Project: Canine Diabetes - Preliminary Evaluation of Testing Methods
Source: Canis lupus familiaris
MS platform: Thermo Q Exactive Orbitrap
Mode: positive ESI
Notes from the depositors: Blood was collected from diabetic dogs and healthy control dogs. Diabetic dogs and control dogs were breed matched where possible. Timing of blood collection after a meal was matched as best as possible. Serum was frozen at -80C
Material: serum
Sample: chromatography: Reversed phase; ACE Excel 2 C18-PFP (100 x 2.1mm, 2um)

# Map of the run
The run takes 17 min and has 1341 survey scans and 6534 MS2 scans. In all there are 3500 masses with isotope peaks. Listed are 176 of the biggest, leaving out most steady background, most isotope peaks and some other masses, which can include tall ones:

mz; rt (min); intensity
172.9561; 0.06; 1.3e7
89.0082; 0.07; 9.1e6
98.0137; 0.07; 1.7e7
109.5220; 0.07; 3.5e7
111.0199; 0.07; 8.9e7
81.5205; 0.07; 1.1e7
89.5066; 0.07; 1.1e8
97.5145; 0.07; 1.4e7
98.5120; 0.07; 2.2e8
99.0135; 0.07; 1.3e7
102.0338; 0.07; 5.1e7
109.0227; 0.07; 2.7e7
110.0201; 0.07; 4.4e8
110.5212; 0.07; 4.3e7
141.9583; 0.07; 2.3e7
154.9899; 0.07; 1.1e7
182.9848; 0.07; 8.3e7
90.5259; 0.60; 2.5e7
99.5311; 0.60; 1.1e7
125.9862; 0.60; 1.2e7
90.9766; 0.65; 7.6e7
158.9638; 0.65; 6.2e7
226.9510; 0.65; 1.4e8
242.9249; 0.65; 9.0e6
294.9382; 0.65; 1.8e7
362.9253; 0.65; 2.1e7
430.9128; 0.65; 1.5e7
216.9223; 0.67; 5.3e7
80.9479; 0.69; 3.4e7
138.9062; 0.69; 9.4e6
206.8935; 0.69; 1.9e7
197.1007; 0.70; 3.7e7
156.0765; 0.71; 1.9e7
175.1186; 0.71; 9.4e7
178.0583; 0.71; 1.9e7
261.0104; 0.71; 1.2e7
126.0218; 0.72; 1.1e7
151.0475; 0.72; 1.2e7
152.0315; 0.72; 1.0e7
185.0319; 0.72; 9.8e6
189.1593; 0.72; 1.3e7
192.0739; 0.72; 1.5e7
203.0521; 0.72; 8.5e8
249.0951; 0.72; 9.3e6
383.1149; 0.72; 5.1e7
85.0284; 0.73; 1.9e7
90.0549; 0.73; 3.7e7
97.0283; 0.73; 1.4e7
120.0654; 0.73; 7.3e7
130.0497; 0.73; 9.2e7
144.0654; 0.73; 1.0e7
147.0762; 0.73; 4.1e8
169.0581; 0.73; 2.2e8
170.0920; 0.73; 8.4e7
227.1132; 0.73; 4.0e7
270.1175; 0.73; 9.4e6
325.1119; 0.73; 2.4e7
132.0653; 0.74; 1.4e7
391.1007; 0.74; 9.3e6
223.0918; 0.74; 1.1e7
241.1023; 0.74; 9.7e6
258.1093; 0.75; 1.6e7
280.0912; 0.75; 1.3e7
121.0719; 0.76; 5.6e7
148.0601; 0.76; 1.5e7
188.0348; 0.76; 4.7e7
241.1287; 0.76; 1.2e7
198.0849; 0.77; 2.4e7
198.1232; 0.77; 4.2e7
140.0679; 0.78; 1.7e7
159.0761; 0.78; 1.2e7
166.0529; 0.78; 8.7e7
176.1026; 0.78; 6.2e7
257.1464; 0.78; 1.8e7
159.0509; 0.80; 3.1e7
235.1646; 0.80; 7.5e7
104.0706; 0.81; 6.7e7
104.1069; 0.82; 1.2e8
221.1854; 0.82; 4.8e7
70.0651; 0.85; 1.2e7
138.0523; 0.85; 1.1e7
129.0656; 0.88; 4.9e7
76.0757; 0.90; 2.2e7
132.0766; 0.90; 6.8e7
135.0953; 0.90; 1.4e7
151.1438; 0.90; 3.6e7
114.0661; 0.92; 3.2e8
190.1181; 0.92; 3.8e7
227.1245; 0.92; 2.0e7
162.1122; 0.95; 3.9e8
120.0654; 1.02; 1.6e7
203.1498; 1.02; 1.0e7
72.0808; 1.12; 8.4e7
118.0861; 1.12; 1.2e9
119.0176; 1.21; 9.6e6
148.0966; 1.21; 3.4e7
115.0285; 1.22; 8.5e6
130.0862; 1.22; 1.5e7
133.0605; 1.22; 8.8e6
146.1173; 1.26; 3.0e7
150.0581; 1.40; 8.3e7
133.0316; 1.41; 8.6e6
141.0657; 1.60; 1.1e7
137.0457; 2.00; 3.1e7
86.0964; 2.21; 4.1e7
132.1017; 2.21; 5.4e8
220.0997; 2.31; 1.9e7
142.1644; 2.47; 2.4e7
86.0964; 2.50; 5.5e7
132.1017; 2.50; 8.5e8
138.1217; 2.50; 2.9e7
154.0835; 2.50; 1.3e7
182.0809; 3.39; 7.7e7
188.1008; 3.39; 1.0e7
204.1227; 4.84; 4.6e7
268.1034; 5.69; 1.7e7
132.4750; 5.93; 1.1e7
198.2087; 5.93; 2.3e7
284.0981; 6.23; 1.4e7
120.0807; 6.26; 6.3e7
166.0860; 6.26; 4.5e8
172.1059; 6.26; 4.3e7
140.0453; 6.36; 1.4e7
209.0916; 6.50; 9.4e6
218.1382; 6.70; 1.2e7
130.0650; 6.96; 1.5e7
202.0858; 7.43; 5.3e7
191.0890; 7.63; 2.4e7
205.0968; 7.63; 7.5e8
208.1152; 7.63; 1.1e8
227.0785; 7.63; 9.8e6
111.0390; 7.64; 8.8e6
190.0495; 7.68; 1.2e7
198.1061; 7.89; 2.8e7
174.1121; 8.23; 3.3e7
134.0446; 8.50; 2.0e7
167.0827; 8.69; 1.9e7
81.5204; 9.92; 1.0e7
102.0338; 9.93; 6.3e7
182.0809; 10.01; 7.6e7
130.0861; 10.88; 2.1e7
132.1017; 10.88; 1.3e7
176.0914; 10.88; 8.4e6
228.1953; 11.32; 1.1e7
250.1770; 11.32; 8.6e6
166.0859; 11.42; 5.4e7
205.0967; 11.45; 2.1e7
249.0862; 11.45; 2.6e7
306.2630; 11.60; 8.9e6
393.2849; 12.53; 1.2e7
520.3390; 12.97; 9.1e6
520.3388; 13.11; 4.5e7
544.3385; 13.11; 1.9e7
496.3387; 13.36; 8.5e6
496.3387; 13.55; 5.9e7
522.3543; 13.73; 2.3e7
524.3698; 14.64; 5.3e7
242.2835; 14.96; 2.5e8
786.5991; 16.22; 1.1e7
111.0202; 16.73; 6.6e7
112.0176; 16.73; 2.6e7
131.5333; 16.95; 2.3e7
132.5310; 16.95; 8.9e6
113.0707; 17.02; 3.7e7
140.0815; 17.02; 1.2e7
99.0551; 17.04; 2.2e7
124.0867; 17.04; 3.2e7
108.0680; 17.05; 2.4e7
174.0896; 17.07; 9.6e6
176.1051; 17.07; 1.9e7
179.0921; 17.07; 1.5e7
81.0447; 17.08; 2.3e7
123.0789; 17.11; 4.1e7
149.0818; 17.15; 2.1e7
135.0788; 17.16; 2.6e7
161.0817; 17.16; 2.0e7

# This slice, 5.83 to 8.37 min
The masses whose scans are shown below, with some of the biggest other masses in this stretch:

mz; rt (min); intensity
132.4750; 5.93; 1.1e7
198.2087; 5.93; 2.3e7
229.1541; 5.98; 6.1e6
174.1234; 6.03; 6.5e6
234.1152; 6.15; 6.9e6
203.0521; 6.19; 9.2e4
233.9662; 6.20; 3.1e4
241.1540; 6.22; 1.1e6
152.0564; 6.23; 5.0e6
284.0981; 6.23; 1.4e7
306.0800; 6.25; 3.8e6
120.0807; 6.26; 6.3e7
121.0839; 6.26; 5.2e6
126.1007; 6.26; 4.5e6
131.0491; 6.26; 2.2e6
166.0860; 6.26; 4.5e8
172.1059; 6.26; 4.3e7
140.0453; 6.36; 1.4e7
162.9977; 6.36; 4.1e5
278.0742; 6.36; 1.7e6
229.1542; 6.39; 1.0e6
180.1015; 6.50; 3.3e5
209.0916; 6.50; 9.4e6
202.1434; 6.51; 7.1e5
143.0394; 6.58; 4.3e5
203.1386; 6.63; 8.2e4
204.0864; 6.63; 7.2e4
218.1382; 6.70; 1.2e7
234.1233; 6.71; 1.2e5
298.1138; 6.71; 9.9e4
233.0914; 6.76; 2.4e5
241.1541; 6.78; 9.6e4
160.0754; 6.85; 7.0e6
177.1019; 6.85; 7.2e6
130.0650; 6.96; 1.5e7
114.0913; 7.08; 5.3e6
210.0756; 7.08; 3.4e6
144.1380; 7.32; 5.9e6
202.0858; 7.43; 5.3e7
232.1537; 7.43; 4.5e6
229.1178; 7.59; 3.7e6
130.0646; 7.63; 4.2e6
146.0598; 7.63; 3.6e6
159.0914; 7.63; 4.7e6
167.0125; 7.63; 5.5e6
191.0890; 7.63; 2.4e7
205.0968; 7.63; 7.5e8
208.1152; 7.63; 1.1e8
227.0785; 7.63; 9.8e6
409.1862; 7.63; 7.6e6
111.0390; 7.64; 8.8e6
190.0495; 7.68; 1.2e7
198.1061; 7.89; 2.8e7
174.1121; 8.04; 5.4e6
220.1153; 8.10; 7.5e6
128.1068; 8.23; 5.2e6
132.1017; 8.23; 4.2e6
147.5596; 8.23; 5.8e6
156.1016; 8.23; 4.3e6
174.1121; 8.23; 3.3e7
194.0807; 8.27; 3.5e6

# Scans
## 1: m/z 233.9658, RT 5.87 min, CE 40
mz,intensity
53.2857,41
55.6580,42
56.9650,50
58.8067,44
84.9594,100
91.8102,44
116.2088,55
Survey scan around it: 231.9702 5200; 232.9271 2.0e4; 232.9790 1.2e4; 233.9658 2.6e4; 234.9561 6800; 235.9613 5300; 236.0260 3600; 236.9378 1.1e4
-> Likely inorganic or metal-containing ion. A better scan would help confirm this. Confidence 0.78.

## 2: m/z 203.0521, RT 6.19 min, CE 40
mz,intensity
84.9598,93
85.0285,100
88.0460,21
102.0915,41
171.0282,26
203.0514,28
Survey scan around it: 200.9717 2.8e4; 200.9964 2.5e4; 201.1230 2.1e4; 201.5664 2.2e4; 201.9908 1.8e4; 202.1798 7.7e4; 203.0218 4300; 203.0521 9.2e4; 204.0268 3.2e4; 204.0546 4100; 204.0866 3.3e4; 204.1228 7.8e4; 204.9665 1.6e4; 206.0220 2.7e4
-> No annotation.

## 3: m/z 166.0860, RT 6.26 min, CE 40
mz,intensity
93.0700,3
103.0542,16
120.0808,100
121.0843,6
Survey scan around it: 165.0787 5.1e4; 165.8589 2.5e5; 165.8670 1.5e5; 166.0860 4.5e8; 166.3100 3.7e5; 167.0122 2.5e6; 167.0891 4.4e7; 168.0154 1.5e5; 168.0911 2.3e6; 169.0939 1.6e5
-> [M+H]+, C9H11NO2, NC(Cc1ccccc1)C(=O)O, Phenylalanine [level 2]. Belongs to Organic acids and derivatives > Carboxylic acids and derivatives.
Fragment ions: 93.0700 = C7H9+ (C2H3NO2 lost); 103.0542 = C8H7+ (CH5NO2 lost); 120.0808 = C8H10N+ (CH2O2 lost)

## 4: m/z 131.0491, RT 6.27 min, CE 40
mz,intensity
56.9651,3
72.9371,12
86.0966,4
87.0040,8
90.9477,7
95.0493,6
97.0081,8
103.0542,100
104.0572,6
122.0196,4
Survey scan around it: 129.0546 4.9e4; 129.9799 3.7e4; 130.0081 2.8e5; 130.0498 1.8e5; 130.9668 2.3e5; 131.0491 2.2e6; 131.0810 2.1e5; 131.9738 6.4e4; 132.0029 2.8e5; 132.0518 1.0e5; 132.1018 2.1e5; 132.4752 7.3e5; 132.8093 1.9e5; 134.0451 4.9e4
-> The ion is C9H7O+. Confidence 0.92.
Fragment ions: 103.0542 = C8H7+ (CO lost)
Possible structures (probability): Cinnamic acid, O=C(O)C=Cc1ccccc1 as [M+H-H2O]+ 22%; Indenone, O=C1C=Cc2ccccc21 as [M+H]+ 4%; something else 74%

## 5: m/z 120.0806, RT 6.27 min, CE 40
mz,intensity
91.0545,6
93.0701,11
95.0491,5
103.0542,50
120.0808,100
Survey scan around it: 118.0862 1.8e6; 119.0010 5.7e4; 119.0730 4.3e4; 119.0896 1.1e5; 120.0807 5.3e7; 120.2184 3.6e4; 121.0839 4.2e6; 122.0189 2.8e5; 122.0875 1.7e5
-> Appears at about the same time as scan 3, whose fragments include this mass, so it may be a piece formed before the scan. Without that clue: The ion is C8H10N+. May be an in-source fragment. Confidence 1.00.
Fragment ions: 91.0545 = C7H7+ (CH3N lost); 93.0701 = C7H9+ (HCN lost); 103.0542 = C8H7+ (NH3 lost); 120.0808 = C8H10N+ (precursor)

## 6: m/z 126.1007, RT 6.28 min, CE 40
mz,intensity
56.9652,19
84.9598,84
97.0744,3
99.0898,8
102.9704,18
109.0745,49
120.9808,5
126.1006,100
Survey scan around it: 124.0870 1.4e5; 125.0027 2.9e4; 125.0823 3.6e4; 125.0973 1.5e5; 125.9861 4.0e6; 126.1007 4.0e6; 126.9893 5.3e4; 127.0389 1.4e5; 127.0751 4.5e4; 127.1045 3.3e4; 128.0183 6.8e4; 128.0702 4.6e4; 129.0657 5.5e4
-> Neutral losses: NH3 to 109.0745, HCN to 99.0898.

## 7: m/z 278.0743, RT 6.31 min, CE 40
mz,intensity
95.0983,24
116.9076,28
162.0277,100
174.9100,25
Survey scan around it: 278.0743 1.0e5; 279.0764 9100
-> [M+Na]+ of C10H13N3O5; a weak lead is 5-Formyl-deoxycytidine, Nc1nc(=O)n(C2CC(O)C(CO)O2)cc1C=O or something close to it. Confidence 0.68. Class: Pyrimidine nucleosides. Another ion of the same compound would help confirm this.
Fragment ions: 162.0277 = C5H5N3NaO2+

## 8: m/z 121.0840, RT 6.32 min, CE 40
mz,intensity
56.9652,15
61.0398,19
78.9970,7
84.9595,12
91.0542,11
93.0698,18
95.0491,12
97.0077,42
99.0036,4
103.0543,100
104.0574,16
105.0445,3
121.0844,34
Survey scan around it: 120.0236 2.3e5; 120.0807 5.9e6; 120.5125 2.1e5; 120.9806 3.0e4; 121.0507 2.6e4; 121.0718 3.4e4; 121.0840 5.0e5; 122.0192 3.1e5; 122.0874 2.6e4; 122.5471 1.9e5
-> The ion is C8H10N+. What was isolated is the M+1 isotope of that ion. Confidence 0.97.

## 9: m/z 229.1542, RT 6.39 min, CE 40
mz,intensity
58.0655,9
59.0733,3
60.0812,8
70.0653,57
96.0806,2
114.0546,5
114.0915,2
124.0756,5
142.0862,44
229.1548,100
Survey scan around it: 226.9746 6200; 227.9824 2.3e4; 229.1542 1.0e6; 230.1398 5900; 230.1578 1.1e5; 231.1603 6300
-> The ion is C11H21N2O3+. Confidence 0.99. Class: Carboxylic acids and derivatives.
Fragment ions: 58.0655 = C3H8N+; 60.0812 = C3H10N+; 70.0653 = C4H8N+; 114.0546 = C5H8NO2+; 124.0756 = C7H10NO+; 142.0862 = C7H12NO2+ (C4H9NO lost); 229.1548 = C11H21N2O3+ (precursor)

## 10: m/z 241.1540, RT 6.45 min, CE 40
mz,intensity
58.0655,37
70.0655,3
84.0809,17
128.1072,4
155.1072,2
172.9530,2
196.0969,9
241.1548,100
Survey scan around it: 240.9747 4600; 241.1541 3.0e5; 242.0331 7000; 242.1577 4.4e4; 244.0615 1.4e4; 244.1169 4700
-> The ion is C12H21N2O3+. Confidence 1.00. Class: Carboxylic acids and derivatives.
Fragment ions: 58.0655 = C3H8N+; 70.0655 = C4H8N+; 84.0809 = C5H10N+; 128.1072 = C7H14NO+; 155.1072 = C9H15O2+ (C3H6N2O lost); 196.0969 = C10H14NO3+ (C2H7N lost); 241.1548 = C12H21N2O3+ (precursor)

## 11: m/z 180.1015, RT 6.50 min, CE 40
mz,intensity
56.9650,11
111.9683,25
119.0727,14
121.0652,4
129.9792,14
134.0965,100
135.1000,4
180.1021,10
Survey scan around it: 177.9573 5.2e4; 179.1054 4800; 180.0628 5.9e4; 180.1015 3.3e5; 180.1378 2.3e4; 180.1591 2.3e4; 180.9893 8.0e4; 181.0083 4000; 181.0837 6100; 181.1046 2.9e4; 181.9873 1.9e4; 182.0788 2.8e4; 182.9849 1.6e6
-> Ion C10H14NO2+, likely [M+H]+ of C10H13NO2; structure open. A better scan would help confirm this. Confidence 0.90.
Fragment ions: 119.0727 = C8H9N+•; 134.0965 = C9H12N+ (CH2O2 lost); 180.1021 = C10H14NO2+ (precursor)

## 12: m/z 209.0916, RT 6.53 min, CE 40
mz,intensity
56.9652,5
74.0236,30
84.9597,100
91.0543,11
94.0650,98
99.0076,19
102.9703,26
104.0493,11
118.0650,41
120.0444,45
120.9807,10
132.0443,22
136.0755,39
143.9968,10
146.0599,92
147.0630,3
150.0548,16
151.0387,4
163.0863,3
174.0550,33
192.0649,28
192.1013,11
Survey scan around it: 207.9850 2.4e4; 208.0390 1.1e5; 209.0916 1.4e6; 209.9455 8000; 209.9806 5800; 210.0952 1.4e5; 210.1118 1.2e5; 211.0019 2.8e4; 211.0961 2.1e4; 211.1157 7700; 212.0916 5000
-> C10H12N2O3, seen as [M+H]+; assigned to Kynurenine, Nc1ccccc1C(=O)CC(N)C(=O)O. Confidence 0.94. Class: Organooxygen compounds.
Fragment ions: 74.0236 = C2H4NO2+; 91.0543 = C7H7+; 94.0650 = C6H8N+; 99.0076 = C4H3O3+; 104.0493 = C7H6N+; 118.0650 = C8H8N+ (C2H5NO3 lost); 120.0444 = C7H6NO+ (C3H7NO2 lost); 132.0443 = C8H6NO+ (C2H7NO2 lost); 136.0755 = C8H10NO+ (C2H3NO2 lost); 146.0599 = C9H8NO+ (CH5NO2 lost); 150.0548 = C8H8NO2+ (C2H5NO lost); 174.0550 = C10H8NO2+ (H2O + NH3 lost); 192.0649 = C10H10NO3+ (NH3 lost)
Possible structures for C10H12N2O3 [M+H]+ (probability): Kynurenine, Nc1ccccc1C(=O)CC(N)C(=O)O 94%; something else 6%

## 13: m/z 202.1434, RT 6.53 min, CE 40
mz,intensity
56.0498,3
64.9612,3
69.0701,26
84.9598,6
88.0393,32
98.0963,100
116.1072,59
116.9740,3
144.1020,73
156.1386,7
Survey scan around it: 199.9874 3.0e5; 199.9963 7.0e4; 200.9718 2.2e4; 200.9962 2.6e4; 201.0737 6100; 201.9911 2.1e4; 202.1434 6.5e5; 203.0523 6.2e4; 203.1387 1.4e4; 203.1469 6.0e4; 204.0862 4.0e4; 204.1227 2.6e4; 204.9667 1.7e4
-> Ion C10H20NO3+, likely [M+H]+ of C10H19NO3; structure open. Confidence 0.99. Class: Carboxylic acids and derivatives.
Fragment ions: 69.0701 = C5H9+; 88.0393 = C3H6NO2+; 98.0963 = C6H12N+; 116.1072 = C6H14NO+ (C4H6O2 lost); 144.1020 = C7H14NO2+ (C3H6O lost); 156.1386 = C9H18NO+ (CH2O2 lost)
Possible structures for C10H19NO3 [M+H]+ (probability): CCC(C)C(NCCC(C)=O)C(=O)O (in silico) 20%; CC(=O)CC(C)NC(C(=O)O)C(C)C 8%; something else 72%

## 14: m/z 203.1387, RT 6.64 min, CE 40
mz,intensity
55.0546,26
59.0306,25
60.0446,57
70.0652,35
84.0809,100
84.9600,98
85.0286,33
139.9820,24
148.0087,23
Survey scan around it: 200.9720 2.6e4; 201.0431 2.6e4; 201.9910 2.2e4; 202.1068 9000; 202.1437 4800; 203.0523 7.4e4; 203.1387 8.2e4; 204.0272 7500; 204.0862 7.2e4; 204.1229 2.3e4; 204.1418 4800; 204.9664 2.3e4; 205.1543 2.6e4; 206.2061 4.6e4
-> Tentative composition C9H19N2O3+. Confidence 0.82.
Fragment ions: 55.0546 = C4H7+; 60.0446 = C2H6NO+; 70.0652 = C4H8N+; 84.0809 = C5H10N+; 85.0286 = C4H5O2+
Possible structures for C9H18N2O3 [M+H]+ (probability): N(alpha)-acetyl-lysine methyl ester, COC(=O)C(CCCCN)NC(C)=O 16%; something else 84%

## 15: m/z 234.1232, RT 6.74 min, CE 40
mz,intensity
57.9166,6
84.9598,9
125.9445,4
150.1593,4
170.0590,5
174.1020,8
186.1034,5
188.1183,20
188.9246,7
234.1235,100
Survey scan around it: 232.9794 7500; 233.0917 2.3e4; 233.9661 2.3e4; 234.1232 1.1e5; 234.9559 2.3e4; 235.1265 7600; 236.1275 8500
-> The ion is C12H16N3O2+. A better scan would help confirm this. Confidence 0.95.
Fragment ions: 170.0590 = C11H8NO+; 174.1020 = C10H12N3+ (C2H4O2 lost); 186.1034 = C11H12N3+ (CH4O2 lost); 188.1183 = C11H14N3+ (CH2O2 lost); 234.1235 = C12H16N3O2+ (precursor)

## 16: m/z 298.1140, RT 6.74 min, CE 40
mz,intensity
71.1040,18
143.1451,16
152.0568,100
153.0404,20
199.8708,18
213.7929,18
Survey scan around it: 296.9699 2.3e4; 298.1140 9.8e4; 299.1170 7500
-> Tentative composition C11H16N5O5+. Confidence 0.71.
Fragment ions: 152.0568 = C5H6N5O+; 153.0404 = C5H5N4O2+

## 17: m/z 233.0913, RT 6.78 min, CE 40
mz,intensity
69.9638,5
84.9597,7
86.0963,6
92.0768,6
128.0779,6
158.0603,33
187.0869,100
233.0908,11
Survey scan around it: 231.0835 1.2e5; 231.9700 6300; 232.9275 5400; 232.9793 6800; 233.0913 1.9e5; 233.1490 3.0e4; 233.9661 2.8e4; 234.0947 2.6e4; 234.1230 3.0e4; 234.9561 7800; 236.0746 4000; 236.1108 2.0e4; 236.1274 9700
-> The ion is C12H13N2O3+. A better scan would help confirm this. Confidence 0.98.
Fragment ions: 158.0603 = C10H8NO+ (C2H5NO2 lost); 187.0869 = C11H11N2O+ (CH2O2 lost); 233.0908 = C12H13N2O3+ (precursor)

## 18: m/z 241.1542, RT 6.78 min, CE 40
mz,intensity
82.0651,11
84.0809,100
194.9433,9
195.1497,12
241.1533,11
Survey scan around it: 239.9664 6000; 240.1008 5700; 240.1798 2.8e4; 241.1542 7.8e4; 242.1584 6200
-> The ion is C12H21N2O3+. Confidence 0.98. Class: Carboxylic acids and derivatives.
Fragment ions: 82.0651 = C5H8N+; 84.0809 = C5H10N+; 195.1497 = C11H19N2O+ (CH2O2 lost); 241.1533 = C12H21N2O3+ (precursor)
Possible structures for C12H20N2O3 [M+H]+ (probability): N-(1,2-dioxohexan-3-yl)-1-methylpyrrolidine-2-carboxamide, CCCC(NC(=O)C1CCCN1C)C(=O)C=O 11%; C=CC(C)C(NC(=O)C1CCCN1C)C(=O)O 7%; CN1CCCC1C(=O)NC1(C(=O)O)CCCC1 6%; something else 76%

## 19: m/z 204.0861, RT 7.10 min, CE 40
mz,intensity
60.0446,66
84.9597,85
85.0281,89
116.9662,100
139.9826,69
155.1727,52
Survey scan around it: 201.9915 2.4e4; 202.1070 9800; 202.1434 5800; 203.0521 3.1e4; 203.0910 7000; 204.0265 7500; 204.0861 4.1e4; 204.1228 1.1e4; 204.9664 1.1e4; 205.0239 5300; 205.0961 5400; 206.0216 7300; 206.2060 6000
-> Tentative composition C8H14NO5+. The call may need more than this one scan. Some main peaks are unassigned, so the spectrum may be mixed.

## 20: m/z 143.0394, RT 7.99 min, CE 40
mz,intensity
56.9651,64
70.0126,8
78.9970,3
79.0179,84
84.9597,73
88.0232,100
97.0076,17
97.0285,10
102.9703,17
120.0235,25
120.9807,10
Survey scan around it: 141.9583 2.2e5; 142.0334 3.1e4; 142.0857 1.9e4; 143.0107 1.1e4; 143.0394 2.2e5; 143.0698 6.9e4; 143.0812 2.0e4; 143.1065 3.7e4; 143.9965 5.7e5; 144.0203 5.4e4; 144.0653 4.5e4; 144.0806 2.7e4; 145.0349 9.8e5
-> No annotation.

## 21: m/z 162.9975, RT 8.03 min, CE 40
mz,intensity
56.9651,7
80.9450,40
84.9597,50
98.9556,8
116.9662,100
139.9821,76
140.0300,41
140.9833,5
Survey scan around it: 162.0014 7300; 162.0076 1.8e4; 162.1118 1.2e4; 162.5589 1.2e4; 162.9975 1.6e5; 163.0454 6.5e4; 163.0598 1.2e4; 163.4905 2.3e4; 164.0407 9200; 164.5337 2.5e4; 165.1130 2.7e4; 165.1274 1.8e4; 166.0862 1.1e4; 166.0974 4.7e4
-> Likely inorganic or metal-containing ion. Confidence 0.80.

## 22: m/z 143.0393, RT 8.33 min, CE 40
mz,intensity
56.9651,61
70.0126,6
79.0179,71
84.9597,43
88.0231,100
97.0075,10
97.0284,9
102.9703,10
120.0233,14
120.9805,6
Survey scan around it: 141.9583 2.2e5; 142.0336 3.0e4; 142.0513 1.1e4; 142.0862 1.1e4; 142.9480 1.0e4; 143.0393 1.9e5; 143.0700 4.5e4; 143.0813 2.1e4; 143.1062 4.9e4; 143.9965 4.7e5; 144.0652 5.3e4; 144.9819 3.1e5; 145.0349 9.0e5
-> Unknown.

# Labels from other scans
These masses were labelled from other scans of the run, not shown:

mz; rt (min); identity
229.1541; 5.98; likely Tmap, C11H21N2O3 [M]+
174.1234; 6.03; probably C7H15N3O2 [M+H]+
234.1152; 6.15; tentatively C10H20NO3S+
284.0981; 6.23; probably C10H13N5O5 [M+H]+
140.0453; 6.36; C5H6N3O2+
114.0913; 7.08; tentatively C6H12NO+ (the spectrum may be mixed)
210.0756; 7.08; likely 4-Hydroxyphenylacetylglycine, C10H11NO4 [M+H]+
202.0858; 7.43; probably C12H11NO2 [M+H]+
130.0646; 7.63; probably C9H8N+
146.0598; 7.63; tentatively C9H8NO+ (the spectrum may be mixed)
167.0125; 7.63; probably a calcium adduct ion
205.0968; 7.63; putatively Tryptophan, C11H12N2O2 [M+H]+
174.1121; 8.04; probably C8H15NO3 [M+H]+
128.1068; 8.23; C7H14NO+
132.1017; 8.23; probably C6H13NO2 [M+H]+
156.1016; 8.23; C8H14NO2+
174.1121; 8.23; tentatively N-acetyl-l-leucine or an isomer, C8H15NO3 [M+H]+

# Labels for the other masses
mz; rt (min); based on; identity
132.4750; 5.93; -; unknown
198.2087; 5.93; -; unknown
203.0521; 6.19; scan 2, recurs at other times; unknown (perhaps background, or a peak's tail)
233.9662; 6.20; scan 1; probably an inorganic or metal-containing ion
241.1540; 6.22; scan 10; C12H21N2O3+
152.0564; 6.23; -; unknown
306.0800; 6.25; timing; probably [M+Na]+ of the molecule that gives 284.0981 (C10H13N5O5)
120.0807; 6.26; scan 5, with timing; C8H10N+, probably an in-source fragment of the molecule that gives 166.0860 (putatively Phenylalanine)
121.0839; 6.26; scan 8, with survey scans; probably an isotope peak of 120.0807
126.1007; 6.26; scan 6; unknown
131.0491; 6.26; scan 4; C9H7O+
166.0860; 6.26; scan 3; putatively Phenylalanine, C9H11NO2 [M+H]+
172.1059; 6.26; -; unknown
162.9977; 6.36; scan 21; probably an inorganic or metal-containing ion
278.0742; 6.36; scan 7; tentatively 5-Formyl-deoxycytidine or an isomer, C10H13N3O5 [M+Na]+
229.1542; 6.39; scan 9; C11H21N2O3+
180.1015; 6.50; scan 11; probably C10H13NO2 [M+H]+
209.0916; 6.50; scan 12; Kynurenine, C10H12N2O3 [M+H]+
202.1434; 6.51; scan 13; probably C10H19NO3 [M+H]+
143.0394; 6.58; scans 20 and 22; unknown
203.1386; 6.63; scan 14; tentatively C9H19N2O3+
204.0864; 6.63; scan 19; tentatively C8H14NO5+ (the spectrum may be mixed)
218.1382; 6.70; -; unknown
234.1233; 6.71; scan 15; probably C12H16N3O2+
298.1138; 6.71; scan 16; tentatively C11H16N5O5+
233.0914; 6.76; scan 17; probably C12H13N2O3+
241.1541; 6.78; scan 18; C12H21N2O3+
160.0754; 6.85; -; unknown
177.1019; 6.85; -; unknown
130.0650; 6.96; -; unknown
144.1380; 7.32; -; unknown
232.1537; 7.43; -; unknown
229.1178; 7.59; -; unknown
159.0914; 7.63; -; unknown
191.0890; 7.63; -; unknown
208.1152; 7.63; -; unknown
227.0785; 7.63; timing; probably [M+Na]+ of the molecule that gives 205.0968 (putatively Tryptophan)
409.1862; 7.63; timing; probably [2M+H]+ of the molecule that gives 205.0968 (putatively Tryptophan)
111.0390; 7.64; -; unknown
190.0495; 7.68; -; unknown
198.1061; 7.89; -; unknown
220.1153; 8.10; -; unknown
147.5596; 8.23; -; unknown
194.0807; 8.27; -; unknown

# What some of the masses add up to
- At 6.23 min, 2 masses probably come from one molecule, C10H13N5O5: 284.0981 [M+H]+ and 306.0800 [M+Na]+.
- At 6.26 min, 2 masses probably come from one molecule, putatively Phenylalanine (C9H11NO2): 166.0860 [M+H]+ and 120.0807 fragment.
- At 7.63 min, 3 masses probably come from one molecule, putatively Tryptophan (C11H12N2O2): 205.0968 [M+H]+, 227.0785 [M+Na]+ and 409.1862 [2M+H]+.